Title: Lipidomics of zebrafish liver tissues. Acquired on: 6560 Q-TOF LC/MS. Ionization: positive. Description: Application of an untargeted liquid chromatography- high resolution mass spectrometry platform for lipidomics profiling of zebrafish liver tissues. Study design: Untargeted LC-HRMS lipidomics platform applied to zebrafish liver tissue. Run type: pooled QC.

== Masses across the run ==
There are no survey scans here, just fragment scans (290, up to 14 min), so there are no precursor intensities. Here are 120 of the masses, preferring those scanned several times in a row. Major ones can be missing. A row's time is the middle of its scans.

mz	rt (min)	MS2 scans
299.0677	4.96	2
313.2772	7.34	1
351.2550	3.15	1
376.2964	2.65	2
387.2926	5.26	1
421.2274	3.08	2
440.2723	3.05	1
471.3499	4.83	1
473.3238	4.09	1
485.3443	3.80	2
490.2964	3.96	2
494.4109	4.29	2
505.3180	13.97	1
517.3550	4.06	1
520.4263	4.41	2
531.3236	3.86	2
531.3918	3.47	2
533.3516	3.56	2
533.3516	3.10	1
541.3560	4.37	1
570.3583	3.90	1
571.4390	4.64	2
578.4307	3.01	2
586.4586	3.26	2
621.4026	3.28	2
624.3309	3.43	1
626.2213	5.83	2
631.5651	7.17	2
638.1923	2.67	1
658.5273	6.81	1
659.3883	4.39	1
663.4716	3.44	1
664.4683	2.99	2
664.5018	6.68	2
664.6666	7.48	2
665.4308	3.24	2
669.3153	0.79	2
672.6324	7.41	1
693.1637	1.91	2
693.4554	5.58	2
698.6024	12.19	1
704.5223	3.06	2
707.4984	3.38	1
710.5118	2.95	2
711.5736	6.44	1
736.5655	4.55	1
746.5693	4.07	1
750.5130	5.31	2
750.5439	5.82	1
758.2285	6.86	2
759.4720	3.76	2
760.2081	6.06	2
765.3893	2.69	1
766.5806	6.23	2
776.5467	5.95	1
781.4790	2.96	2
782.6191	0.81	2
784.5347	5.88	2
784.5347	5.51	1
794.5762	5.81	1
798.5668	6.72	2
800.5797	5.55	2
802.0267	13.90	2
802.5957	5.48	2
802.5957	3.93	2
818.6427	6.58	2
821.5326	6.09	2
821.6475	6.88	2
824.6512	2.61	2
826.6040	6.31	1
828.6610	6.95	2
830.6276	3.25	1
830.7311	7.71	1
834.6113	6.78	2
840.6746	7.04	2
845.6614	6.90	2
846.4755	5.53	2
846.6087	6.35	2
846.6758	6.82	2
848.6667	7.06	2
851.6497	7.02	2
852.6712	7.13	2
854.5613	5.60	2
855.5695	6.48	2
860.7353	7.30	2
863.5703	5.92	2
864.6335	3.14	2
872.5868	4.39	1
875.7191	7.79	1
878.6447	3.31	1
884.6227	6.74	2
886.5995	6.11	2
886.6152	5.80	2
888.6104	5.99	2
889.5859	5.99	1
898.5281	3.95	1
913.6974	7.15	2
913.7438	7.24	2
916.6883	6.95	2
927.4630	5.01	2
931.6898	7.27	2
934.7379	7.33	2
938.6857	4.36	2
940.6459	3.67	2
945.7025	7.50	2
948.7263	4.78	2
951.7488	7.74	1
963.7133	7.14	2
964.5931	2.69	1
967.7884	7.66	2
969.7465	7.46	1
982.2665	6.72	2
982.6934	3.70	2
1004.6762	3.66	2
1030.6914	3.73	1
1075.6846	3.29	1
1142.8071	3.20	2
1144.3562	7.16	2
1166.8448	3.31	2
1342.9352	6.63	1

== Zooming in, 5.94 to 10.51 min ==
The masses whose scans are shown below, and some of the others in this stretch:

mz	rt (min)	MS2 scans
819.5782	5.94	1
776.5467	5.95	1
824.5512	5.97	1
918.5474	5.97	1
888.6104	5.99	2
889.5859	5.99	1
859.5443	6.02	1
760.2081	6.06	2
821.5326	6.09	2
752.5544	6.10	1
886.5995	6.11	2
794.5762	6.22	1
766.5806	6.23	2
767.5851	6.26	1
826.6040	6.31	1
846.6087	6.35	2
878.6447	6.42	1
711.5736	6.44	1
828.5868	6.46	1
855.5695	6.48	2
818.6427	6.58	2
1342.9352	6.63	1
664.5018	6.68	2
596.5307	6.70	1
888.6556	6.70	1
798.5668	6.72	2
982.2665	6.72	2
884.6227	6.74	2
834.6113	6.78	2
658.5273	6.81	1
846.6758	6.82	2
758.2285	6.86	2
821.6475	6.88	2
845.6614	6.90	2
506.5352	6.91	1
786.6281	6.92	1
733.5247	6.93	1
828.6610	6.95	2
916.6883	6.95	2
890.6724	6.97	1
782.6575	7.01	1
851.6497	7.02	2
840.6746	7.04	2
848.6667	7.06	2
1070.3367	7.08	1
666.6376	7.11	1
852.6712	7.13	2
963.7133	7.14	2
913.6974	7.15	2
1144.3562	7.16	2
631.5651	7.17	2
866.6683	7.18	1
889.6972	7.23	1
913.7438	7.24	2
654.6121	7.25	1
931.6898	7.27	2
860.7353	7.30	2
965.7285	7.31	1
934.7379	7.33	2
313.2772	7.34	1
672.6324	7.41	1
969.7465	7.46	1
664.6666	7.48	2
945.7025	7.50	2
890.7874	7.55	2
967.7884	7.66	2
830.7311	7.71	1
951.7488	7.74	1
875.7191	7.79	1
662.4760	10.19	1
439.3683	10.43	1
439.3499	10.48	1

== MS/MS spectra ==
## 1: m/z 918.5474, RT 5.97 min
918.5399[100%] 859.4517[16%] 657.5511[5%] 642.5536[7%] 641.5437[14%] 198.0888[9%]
Ion formula probably C48H82NNaO12P+. This ion alone may not settle the call.

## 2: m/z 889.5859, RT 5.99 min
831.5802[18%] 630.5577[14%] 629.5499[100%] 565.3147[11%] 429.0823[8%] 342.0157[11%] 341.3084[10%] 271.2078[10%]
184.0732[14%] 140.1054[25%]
C47H86O13P+; most likely C47H85O13P as [M+H]+. No structure assigned. Class: Glycerophospholipids.
Peak formulas, by exact mass:
  565.3147 = C27H50O10P+
  629.5499 = C41H73O4+
  630.5577 = C41H74O4+•

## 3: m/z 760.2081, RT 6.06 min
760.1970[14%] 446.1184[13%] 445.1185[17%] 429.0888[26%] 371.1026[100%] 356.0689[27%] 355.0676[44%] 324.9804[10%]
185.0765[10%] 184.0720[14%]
Likely siloxane background ion.

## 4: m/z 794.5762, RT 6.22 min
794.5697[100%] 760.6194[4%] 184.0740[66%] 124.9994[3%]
C45H81NO8P+; most likely C45H80NO8P as [M+H]+. No structure assigned.
Peak formulas, by exact mass:
  124.9994 = C2H6O4P+
  184.0740 = C5H15NO4P+
  794.5697 = C45H81NO8P+ precursor

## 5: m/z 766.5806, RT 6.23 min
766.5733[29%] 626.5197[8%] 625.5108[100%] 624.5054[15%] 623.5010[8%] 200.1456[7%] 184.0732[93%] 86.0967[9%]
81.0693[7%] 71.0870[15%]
ether phosphatidylcholine; PC O-36:5; C44H80NO7P; [M+H]+.
Peak formulas, by exact mass:
  81.0693 = C6H9+
  86.0967 = C5H12N+
  184.0732 = C5H15NO4P+
  766.5733 = C44H81NO7P+ precursor

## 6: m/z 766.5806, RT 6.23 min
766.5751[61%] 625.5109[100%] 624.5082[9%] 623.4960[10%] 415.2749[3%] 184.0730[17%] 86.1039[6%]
Ion formula probably C44H81NO7P+.
Peak formulas, by exact mass:
  184.0730 = C5H15NO4P+
  766.5751 = C44H81NO7P+ precursor

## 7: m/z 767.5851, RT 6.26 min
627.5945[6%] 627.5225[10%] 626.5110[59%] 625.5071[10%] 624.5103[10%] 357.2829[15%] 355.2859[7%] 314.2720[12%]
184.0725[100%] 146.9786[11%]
Ion formula probably C44H81NO7P+. What was isolated is the M+1 isotope of that ion.

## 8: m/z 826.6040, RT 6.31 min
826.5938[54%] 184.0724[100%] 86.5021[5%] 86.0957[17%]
C46H85NO9P+; most likely C46H84NO9P as [M+H]+. No structure assigned. A better scan would help confirm this.
Peak formulas, by exact mass:
  86.0957 = C5H12N+
  184.0724 = C5H15NO4P+
  826.5938 = C46H85NO9P+ precursor

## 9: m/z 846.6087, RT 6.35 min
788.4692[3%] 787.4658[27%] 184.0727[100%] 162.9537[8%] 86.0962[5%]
Ion formula probably C49H85NO8P+.
Peak formulas, by exact mass:
  86.0962 = C5H12N+
  184.0727 = C5H15NO4P+

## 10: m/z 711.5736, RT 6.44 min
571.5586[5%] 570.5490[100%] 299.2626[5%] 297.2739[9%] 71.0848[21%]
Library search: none. Formula: undetermined. Losses from the precursor: C2H8NO4P to 570.5490. By mass alone: 71.0848 C5H11+.

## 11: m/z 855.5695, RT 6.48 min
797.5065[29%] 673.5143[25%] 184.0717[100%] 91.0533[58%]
Ion formula probably C47H81N2NaO8P+. This ion alone may not settle the call.
Peak formulas, by exact mass:
  91.0533 = C7H7+
  797.5065 = C45H75NaO8P+ (C2H6N2 lost)

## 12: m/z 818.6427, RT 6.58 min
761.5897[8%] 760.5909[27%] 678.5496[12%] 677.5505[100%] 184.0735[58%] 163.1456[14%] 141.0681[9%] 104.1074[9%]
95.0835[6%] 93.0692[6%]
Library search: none. Formula: undetermined. By mass alone: 104.1074 C5H14NO+, 93.0692 C7H9+.

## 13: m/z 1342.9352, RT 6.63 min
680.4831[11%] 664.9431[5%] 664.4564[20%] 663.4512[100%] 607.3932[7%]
Ion formula probably C84H130NO8P2+. This ion alone may not settle the call. Much of the strong signal is not assigned to this ion.

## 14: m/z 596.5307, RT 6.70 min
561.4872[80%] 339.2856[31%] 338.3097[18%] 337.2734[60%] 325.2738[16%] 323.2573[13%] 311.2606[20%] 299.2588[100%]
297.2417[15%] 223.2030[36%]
Ion formula C36H70NO5+; adduct and structure open. Class: Glycerolipids.
Peak formulas, by exact mass:
  297.2417 = C18H33O3+
  299.2588 = C18H35O3+
  311.2606 = C22H33N+•
  323.2573 = C20H35O3+
  325.2738 = C20H37O3+
  337.2734 = C21H37O3+
  561.4872 = C36H65O4+ (H2O + NH3 lost)

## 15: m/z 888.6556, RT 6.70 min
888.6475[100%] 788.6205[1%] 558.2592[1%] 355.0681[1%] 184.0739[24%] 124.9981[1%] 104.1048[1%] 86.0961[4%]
Lipid: PC 44:7 (C52H90NO8P, [M+H]+).
Peak formulas, by exact mass:
  86.0961 = C5H12N+
  184.0739 = C5H15NO4P+
  888.6475 = C52H91NO8P+ precursor

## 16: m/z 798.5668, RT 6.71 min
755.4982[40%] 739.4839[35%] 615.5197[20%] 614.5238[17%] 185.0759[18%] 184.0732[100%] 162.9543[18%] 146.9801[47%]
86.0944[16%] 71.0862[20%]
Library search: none. Formula: undetermined. Losses from the precursor: C3H9N to 739.4839. By mass alone: 71.0862 C5H11+.

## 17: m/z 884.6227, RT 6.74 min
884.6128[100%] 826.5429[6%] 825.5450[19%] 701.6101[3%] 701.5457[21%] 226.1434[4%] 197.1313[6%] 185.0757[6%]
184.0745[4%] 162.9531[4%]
Ion formula probably C50H88NNaO8P+.
Peak formulas, by exact mass:
  197.1313 = C15H17+
  226.1434 = C12H20NO3+
  825.5450 = C47H79NaO8P+ (C3H9N lost)
  826.5429 = C47H80NaO8P+•
  884.6128 = C50H88NNaO8P+ precursor

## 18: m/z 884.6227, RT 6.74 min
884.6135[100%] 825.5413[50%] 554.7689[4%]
Probably PC 42:6, C50H88NO8P, as [M+Na]+. A better scan would help confirm this.
Peak formulas, by exact mass:
  825.5413 = C47H79NaO8P+ (C3H9N lost)
  884.6135 = C50H88NNaO8P+ precursor

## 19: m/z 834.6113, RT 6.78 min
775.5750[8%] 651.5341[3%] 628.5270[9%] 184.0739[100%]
Probably PC 40:6, C48H84NO8P, as [M+H]+. A better scan would help confirm this.
Peak formulas, by exact mass:
  184.0739 = C5H15NO4P+
  628.5270 = C40H70NO4+

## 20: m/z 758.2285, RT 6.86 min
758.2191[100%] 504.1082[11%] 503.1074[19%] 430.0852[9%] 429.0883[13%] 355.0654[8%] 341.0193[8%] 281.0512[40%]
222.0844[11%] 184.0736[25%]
Likely siloxane background ion.

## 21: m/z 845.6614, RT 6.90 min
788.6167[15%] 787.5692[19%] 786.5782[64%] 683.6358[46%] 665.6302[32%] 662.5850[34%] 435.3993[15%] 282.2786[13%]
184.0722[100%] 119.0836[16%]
Ion formula probably C48H91N2NaO6P+.
Peak formulas, by exact mass:
  282.2786 = C18H36NO+
  435.3993 = C32H51+
  786.5782 = C45H82NNaO6P+ (C3H9N lost)
  787.5692 = C44H81N2NaO6P+ (C4H10 lost)

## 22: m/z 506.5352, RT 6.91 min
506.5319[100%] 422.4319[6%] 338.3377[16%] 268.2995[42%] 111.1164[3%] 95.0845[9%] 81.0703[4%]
Ion formula probably C34H68NO+.
Peak formulas, by exact mass:
  81.0703 = C6H9+
  95.0845 = C7H11+
  111.1164 = C8H15+
  268.2995 = C18H38N+
  506.5319 = C34H68NO+ precursor
Ranked candidates for C34H67NO [M+H]+:
  N-[(Z)-octadec-9-enyl]hexadecanamide, CCCCCCCCC=CCCCCCCCCNC(=O)CCCCCCCCCCCCCCC: 0.43
  N-dodecyldocos-13-enamide, CCCCCCCCC=CCCCCCCCCCCCC(=O)NCCCCCCCCCCCC: 0.06
  none of these: 0.51

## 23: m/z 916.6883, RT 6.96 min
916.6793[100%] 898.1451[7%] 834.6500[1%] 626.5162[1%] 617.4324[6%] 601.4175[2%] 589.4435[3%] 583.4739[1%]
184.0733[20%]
Level 3: PC 46:7 | C54H94NO8P | [M+H]+.
Peak formulas, by exact mass:
  184.0733 = C5H15NO4P+
  583.4739 = C38H63O4+
  617.4324 = C37H62O5P+
  626.5162 = C40H68NO4+
  834.6500 = C53H89NO4P+
  916.6793 = C54H95NO8P+ precursor

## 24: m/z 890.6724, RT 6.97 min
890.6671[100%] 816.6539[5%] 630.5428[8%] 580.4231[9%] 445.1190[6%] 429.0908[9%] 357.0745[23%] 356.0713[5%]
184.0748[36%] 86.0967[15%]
[M+H]+ of PC 44:6, C52H92NO8P (rule-based lipid annotation).
Peak formulas, by exact mass:
  86.0967 = C5H12N+
  184.0748 = C12H10NO+
  630.5428 = C40H72NO4+
  890.6671 = C52H93NO8P+ precursor

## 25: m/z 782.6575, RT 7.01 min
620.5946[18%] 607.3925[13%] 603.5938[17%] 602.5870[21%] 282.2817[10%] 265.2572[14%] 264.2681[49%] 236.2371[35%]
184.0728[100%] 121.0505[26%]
Lipid: HexCer 40:2;O2 (C46H87NO8, [M+H]+).
Peak formulas, by exact mass:
  236.2371 = C16H30N+
  264.2681 = C18H34N+
  602.5870 = C40H76NO2+
  620.5946 = C40H78NO3+

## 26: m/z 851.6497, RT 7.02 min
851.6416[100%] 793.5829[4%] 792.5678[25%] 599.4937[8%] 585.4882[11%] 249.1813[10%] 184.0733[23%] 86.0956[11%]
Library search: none. Formula: undetermined. Losses from the precursor: C3H9N to 792.5678. By mass alone: 86.0956 C5H12N+.

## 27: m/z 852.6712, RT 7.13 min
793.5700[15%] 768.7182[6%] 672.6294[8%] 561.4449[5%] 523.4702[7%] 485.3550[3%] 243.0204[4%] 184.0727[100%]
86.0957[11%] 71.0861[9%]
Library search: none. Formula: undetermined. By mass alone: 86.0957 C5H12N+, 71.0861 C5H11+.

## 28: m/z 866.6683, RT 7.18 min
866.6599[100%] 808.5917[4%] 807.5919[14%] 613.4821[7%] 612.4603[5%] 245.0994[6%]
Probably PC 40:1, C48H94NO8P, as [M+Na]+. This ion alone may not settle the call.
Peak formulas, by exact mass:
  612.4603 = C31H67NO8P+
  807.5919 = C45H85NaO8P+ (C3H9N lost)
  866.6599 = C48H94NNaO8P+ precursor

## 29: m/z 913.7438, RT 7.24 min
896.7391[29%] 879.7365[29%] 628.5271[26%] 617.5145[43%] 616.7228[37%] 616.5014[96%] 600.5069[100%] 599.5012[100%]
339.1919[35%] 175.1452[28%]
Ion formula probably C52H102N2O8P+. This ion alone may not settle the call.

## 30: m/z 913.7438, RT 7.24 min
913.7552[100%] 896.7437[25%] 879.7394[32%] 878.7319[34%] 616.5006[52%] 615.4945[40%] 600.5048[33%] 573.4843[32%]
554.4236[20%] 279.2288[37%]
Ion formula probably C52H102N2O8P+. This ion alone may not settle the call.

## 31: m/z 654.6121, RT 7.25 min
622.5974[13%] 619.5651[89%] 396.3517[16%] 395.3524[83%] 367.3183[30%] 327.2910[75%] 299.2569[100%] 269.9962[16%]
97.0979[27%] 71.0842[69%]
Ion formula C40H80NO5+; adduct and structure open.
Peak formulas, by exact mass:
  299.2569 = C18H35O3+
  367.3183 = C23H43O3+
  395.3524 = C25H47O3+
  619.5651 = C40H75O4+ (H2O + NH3 lost)

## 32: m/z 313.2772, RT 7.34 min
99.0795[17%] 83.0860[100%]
Ion formula probably C19H37O3+. May be an in-source fragment.
Peak formulas, by exact mass:
  83.0860 = C6H11+
  99.0795 = C6H11O+

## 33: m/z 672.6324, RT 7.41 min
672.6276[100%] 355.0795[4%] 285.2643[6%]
Probably Cer 42:1;O2, C42H83NO3, as [M+Na]+. This ion alone may not settle the call.

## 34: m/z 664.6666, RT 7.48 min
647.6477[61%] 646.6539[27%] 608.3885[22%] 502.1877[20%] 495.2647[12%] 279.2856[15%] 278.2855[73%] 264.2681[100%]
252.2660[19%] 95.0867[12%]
Lipid: Cer 43:1;O2 (C43H85NO3, [M+H]+).
Peak formulas, by exact mass:
  264.2681 = C18H34N+
  278.2855 = C19H36N+

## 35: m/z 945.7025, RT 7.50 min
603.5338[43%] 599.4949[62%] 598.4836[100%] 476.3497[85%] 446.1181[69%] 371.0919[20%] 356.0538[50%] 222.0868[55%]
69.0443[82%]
Ion formula C61H94NaO6+; adduct and structure open. This ion alone may not settle the call.

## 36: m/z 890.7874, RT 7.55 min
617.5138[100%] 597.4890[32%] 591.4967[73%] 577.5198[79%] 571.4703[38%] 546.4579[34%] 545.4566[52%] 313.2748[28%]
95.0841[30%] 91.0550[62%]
C55H104NO7+; most likely C55H100O7 as [M+NH4]+. No structure assigned. Class: Glycerolipids. A better scan would help confirm this.
Peak formulas, by exact mass:
  91.0550 = C7H7+
  313.2748 = C19H37O3+
  545.4566 = C35H61O4+
  577.5198 = C37H69O4+
  591.4967 = C37H67O5+
  617.5138 = C39H69O5+

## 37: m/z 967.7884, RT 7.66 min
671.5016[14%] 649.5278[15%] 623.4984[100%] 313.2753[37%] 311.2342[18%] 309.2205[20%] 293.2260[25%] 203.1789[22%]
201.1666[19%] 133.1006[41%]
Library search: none. Formula: undetermined. By mass alone: 133.1006 C10H13+.

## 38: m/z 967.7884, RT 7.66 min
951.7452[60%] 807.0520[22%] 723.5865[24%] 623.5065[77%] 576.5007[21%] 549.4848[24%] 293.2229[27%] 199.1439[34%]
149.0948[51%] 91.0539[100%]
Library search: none. Formula: undetermined. By mass alone: 91.0539 C7H7+.

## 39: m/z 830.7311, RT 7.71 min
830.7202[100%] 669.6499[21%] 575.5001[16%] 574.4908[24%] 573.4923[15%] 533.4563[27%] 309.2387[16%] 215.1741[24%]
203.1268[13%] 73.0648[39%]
Ion formula C52H96NO6+; adduct and structure open.
Peak formulas, by exact mass:
  73.0648 = C4H9O+
  203.1268 = C10H19O4+
  533.4563 = C34H61O4+
  575.5001 = C37H67O4+
  669.6499 = C46H85O2+
  830.7202 = C52H96NO6+ precursor

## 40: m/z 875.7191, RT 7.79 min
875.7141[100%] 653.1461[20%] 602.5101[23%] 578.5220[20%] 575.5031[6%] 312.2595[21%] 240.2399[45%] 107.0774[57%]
Ion formula probably C55H96NaO6+. This ion alone may not settle the call.

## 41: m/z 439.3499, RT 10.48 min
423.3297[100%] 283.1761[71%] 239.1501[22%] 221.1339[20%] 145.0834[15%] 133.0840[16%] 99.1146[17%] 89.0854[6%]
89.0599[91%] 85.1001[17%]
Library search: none. Formula: undetermined. By mass alone: 89.0599 C4H9O2+, 85.1001 C6H13+.

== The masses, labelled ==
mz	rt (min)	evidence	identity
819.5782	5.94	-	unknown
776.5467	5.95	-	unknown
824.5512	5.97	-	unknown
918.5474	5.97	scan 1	tentatively C48H82NNaO12P+
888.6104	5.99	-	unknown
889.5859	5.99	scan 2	probably C47H85O13P [M+H]+
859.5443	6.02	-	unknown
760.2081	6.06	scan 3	probably a siloxane background ion
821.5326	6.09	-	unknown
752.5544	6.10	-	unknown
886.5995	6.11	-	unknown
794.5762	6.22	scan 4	probably C45H80NO8P [M+H]+
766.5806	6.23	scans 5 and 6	PC O-36:5, C44H80NO7P [M+H]+
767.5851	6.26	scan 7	perhaps an isotope peak of C44H81NO7P+
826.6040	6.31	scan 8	probably C46H84NO9P [M+H]+
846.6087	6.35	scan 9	tentatively C49H85NO8P+
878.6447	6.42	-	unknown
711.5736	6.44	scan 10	unknown
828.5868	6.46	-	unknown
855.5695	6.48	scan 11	tentatively C47H81N2NaO8P+
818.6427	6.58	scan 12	unknown
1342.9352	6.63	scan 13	tentatively C84H130NO8P2+ (the spectrum may be mixed)
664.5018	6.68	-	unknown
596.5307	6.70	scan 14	C36H70NO5+
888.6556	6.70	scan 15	PC 44:7, C52H90NO8P [M+H]+
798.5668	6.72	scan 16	unknown
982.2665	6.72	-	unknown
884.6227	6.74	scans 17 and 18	likely PC 42:6, C50H88NO8P [M+Na]+
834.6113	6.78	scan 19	likely PC 40:6, C48H84NO8P [M+H]+
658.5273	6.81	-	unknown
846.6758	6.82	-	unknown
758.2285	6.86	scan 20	probably a siloxane background ion
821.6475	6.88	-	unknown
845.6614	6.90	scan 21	tentatively C48H91N2NaO6P+
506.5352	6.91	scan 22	tentatively C34H68NO+
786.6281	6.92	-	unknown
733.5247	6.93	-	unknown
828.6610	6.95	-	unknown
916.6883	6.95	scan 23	PC 46:7, C54H94NO8P [M+H]+
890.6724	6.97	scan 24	PC 44:6, C52H92NO8P [M+H]+
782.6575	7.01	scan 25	HexCer 40:2;O2, C46H87NO8 [M+H]+
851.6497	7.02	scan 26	unknown
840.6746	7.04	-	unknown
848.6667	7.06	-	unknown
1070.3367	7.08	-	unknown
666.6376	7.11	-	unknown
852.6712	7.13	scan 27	unknown
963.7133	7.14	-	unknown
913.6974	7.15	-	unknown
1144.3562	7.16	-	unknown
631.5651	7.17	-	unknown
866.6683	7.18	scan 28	likely PC 40:1, C48H94NO8P [M+Na]+
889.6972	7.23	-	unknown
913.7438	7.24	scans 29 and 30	tentatively C52H102N2O8P+
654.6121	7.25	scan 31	C40H80NO5+
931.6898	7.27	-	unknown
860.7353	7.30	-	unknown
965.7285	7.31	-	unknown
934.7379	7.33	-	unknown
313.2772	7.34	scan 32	tentatively C19H37O3+
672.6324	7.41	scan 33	likely Cer 42:1;O2, C42H83NO3 [M+Na]+
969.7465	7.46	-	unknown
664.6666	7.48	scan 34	Cer 43:1;O2, C43H85NO3 [M+H]+
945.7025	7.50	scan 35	probably C61H94NaO6+
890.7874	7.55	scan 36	probably C55H100O7 [M+NH4]+
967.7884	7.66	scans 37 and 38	unknown
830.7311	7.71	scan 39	C52H96NO6+
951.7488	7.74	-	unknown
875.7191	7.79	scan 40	tentatively C55H96NaO6+
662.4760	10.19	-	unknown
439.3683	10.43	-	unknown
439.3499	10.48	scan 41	unknown